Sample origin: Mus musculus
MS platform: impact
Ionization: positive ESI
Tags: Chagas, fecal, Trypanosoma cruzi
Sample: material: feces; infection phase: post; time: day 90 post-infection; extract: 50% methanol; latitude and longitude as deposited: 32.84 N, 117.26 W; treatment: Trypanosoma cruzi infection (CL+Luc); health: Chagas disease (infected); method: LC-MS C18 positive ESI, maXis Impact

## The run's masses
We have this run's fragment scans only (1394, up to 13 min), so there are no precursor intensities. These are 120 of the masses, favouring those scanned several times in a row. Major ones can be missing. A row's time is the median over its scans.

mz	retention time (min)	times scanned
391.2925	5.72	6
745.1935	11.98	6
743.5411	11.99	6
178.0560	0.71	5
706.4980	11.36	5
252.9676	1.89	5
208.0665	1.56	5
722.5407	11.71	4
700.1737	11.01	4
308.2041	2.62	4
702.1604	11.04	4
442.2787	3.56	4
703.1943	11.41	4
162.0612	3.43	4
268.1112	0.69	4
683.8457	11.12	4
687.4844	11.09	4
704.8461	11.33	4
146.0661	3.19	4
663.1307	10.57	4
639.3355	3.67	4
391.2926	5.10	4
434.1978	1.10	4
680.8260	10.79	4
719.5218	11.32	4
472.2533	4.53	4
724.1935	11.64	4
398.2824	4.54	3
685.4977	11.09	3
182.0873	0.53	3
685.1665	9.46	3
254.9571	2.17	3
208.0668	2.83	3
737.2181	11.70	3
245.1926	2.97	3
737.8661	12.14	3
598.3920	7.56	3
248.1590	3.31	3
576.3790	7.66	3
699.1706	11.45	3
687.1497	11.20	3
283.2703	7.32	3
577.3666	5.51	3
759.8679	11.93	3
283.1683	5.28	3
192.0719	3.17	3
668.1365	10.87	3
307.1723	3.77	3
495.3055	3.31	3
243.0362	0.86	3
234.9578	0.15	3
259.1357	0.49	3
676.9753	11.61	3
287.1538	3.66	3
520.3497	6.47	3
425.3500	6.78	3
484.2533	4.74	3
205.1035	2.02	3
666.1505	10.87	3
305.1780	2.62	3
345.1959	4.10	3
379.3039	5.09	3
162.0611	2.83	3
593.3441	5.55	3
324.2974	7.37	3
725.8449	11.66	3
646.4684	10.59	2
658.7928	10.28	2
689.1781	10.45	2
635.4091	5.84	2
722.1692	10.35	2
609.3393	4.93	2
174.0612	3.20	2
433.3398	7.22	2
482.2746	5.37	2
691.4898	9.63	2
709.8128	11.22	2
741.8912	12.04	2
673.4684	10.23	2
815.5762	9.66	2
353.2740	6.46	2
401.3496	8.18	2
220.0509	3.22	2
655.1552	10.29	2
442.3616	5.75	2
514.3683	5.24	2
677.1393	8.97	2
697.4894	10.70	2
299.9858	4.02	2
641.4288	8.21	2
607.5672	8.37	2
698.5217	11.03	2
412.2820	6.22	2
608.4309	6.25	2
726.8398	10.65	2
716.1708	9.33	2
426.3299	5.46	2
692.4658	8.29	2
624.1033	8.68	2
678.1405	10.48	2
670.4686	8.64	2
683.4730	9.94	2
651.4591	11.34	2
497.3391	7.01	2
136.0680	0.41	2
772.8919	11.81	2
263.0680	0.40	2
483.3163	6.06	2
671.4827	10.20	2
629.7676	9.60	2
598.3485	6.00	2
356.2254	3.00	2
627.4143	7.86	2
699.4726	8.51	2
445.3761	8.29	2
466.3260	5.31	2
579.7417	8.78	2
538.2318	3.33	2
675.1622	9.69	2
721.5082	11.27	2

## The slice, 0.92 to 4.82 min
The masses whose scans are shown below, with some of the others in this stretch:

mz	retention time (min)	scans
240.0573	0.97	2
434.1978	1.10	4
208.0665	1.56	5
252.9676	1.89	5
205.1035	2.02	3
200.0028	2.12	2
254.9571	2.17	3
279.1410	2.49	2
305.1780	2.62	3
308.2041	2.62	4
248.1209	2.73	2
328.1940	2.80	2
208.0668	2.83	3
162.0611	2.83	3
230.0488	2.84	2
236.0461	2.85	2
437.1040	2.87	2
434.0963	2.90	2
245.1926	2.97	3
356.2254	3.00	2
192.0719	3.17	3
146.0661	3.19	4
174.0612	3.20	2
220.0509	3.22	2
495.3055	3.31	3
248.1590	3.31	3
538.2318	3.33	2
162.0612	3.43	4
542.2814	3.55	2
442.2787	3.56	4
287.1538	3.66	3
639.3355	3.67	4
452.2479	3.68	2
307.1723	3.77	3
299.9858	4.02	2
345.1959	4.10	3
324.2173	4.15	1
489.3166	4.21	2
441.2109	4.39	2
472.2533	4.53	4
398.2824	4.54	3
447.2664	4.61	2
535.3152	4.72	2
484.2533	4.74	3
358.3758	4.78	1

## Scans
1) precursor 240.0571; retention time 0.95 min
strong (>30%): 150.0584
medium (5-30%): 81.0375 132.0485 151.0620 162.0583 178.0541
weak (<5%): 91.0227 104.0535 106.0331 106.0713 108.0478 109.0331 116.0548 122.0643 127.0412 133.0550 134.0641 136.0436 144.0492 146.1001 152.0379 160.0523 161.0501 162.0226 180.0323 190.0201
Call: Unassigned.

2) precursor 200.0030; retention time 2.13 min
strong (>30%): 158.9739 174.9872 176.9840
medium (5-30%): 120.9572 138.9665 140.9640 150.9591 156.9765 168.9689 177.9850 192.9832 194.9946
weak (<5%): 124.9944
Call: Reads as inorganic or metal-containing ion. Confidence 0.80.

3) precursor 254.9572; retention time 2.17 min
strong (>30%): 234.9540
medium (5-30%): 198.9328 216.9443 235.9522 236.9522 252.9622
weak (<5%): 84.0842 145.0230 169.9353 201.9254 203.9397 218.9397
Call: Reads as inorganic or metal-containing ion. Confidence 0.80.

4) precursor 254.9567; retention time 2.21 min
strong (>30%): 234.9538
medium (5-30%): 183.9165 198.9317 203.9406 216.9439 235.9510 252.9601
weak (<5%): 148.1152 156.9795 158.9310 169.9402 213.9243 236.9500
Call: Reads as inorganic or metal-containing ion. Confidence 0.80.

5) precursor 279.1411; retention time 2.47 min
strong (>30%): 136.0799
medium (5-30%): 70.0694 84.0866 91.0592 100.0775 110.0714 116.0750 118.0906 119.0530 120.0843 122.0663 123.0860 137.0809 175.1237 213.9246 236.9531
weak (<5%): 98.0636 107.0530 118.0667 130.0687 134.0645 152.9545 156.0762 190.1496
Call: Best ion formula, uncertain: C19H19O2+. The call may need more than this one scan. Much of the strong signal is not assigned to this ion.

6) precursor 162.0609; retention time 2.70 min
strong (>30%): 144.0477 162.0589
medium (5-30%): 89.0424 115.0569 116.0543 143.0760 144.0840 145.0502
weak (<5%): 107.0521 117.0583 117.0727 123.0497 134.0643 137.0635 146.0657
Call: C6H12NO2S+; most likely C6H11NO2S as [M+H]+. No structure assigned. Confidence 0.89.
Assigned peaks: 162.0589 = precursor; 144.0477 = C6H10NOS+ (H2O lost); 134.0643 = C5H12NOS+ (CO lost); 116.0543 = C5H10NS+ (CH2O2 lost); 89.0424 = C4H9S+ (C2H3NO2 lost)

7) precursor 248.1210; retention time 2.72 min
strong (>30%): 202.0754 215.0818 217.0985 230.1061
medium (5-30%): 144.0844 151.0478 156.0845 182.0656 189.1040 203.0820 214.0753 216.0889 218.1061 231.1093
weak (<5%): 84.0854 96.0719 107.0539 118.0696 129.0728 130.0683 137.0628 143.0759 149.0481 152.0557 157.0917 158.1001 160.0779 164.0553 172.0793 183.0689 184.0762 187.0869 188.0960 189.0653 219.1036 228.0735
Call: Reads as metal adduct ion. Confidence 0.51.

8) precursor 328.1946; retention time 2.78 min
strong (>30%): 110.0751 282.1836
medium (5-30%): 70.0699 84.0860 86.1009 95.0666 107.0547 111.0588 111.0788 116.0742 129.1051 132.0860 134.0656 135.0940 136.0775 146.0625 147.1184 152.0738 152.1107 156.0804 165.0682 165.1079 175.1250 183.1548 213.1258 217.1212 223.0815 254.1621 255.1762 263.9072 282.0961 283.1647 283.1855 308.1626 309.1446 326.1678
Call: No annotation.

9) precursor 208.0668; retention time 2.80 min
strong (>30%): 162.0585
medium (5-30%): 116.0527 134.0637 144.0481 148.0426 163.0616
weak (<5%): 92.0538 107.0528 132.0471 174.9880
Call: Best ion formula, uncertain: C7H14NO4S+. This ion alone may not settle the call. Confidence 0.68.
Assigned peaks: 162.0585 = C6H12NO2S+ (CH2O2 lost); 148.0426 = C5H10NO2S+ (C2H4O2 lost); 144.0481 = C6H10NOS+ (CH2O2 + H2O lost); 134.0637 = C5H12NOS+ (C2H2O3 lost); 116.0527 = C5H10NS+ (C2H4O4 lost)

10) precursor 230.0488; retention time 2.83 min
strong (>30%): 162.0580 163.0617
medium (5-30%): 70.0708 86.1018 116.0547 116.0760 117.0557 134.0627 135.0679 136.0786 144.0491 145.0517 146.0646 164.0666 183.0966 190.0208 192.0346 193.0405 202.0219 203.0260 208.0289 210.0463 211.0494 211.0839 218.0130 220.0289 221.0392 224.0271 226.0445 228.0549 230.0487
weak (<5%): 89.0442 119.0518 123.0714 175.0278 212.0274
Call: C7H13NNaO4S+; most likely C7H13NO4S as [M+Na]+. No structure assigned. This ion alone may not settle the call. Confidence 0.70.
Assigned peaks: 230.0487 = precursor; 192.0346 = C6H10NO4S+ (CH3Na lost); 162.0580 = C6H12NO2S+ (CHNaO2 lost); 146.0646 = C6H12NOS+ (CHNaO3 lost); 145.0517 = C6H9O4+ (CH4NNaS lost); 144.0491 = C6H10NOS+ (CH3NaO3 lost); 134.0627 = C5H12NOS+ (C2HNaO3 lost); 119.0518 = C5H11OS+ (C2H2NNaO3 lost); 117.0557 = C5H9O3+ (C2H4NNaOS lost); 116.0547 = C5H10NS+ (C2H3NaO4 lost)

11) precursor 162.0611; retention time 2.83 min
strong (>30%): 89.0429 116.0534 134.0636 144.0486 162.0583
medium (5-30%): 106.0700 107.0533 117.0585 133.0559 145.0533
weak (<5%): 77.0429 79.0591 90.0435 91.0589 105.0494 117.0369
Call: C6H12NO2S+; most likely C6H11NO2S as [M+H]+. No structure assigned. Confidence 0.83.
Assigned peaks: 162.0583 = precursor; 144.0486 = C6H10NOS+ (H2O lost); 134.0636 = C5H12NOS+ (CO lost); 116.0534 = C5H10NS+ (CH2O2 lost); 107.0533 = C4H11OS+ (C2HNO lost); 106.0700 = C4H12NS+ (C2O2 lost); 89.0429 = C4H9S+ (C2H3NO2 lost)

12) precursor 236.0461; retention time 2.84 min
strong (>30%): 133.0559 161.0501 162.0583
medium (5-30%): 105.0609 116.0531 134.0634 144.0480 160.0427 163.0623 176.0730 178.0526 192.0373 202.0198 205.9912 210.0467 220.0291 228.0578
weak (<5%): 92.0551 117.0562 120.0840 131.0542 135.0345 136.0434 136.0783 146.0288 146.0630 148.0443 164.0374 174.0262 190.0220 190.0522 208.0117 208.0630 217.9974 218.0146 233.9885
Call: No annotation.

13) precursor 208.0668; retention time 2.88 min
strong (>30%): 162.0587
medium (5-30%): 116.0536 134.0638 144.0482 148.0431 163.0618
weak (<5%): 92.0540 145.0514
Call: Comes out with scan 10, and the two masses fit one molecule, C7H13NO4S, as [M+Na]+ there and [M+H]+ here. The ion is then C7H14NO4S+.
Assigned peaks: 162.0587 = C6H12NO2S+ (CH2O2 lost); 148.0431 = C5H10NO2S+ (C2H4O2 lost); 144.0482 = C6H10NOS+ (CH2O2 + H2O lost); 134.0638 = C5H12NOS+ (C2H2O3 lost); 116.0536 = C5H10NS+ (C2H4O4 lost)

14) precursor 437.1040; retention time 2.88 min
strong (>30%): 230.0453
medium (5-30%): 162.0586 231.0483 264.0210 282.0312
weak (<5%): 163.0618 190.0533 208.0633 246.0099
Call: Ranked ion formulas (unconfirmed): C19H21N2O8S+ 0.14.

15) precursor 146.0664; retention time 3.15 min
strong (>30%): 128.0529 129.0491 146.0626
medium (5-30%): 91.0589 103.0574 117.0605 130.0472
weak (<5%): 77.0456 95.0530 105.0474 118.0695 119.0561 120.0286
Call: C6H12NOS+; most likely C6H11NOS as [M+H]+. No structure assigned. Confidence 0.88.
Assigned peaks: 146.0626 = precursor; 128.0529 = C6H10NS+ (H2O lost); 103.0574 = C5H11S+ (HNCO lost); 91.0589 = C4H11S+ (C2HNO lost)

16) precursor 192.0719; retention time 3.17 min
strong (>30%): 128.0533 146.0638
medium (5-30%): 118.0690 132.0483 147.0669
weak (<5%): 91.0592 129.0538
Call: Best ion formula, uncertain: C4H10N5O4+. Possibly formed in the source.

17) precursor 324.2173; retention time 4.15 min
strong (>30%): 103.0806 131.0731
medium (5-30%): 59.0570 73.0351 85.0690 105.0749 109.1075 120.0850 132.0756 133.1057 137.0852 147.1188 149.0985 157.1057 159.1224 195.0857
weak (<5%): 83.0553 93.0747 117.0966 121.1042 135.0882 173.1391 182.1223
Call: Tentatively JA-L-Ile, CCC=CCC1C(=O)CCC1CC(=O)NC(C(=O)O)C(C)CC or a related isomer (C18H29NO4, [M+H]+). A better scan would help confirm this. Confidence 0.67.
Structure candidates for C18H29NO4 [M+H]+, most likely first: 34% JA-L-Ile, CCC=CCC1C(=O)CCC1CC(=O)NC(C(=O)O)C(C)CC; 11% CCC=CCC1C(=O)CCC1CC(=O)NC(CC(C)C)C(=O)O; 55% none of these
Assigned peaks: 149.0985 = C10H13O+ (C8H17NO3 lost); 147.1188 = C11H15+ (C7H15NO4 lost)

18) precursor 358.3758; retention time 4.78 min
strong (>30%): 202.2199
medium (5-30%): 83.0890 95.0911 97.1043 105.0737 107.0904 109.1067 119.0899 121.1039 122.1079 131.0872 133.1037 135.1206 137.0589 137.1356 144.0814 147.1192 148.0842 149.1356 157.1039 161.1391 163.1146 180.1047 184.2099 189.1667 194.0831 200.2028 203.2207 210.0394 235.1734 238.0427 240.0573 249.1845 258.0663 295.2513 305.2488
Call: No confident match or formula.

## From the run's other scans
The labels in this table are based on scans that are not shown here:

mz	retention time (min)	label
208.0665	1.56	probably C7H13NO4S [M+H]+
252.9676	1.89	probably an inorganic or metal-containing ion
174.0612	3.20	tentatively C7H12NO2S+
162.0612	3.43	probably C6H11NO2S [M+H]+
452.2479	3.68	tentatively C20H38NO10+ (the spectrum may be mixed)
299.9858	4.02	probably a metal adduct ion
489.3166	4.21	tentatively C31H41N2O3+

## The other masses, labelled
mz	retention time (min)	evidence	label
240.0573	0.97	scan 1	not assigned
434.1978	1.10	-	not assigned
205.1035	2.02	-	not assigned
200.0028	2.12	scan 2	probably an inorganic or metal-containing ion
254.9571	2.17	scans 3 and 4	probably an inorganic or metal-containing ion
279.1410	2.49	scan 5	tentatively C19H19O2+ (the spectrum may be mixed)
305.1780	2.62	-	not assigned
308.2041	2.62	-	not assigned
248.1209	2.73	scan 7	probably a metal adduct ion
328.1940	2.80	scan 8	not assigned
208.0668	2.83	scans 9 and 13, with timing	probably [M+H]+ of the molecule that gives 230.0488 (C7H13NO4S)
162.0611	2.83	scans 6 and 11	probably C6H11NO2S [M+H]+
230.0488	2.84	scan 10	probably C7H13NO4S [M+Na]+
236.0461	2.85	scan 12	not assigned
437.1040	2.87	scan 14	not assigned
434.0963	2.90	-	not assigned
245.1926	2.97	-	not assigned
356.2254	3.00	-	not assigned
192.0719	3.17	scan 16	tentatively C4H10N5O4+
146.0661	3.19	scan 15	probably C6H11NOS [M+H]+
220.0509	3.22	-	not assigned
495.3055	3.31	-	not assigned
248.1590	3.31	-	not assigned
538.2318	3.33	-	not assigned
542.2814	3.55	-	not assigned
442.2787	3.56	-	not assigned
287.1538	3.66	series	probably a PEG-type polymer or detergent, one of a series with steps of C2H4O
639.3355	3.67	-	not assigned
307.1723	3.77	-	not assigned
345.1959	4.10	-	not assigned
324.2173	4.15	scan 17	tentatively JA-L-Ile or an isomer, C18H29NO4 [M+H]+
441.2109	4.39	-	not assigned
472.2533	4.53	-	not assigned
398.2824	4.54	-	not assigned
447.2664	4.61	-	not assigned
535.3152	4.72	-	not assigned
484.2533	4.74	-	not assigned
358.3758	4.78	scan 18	not assigned

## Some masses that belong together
- At 2.84 min, 2 masses probably come from one molecule, C7H13NO4S: 230.0488 [M+Na]+ and 208.0668 [M+H]+.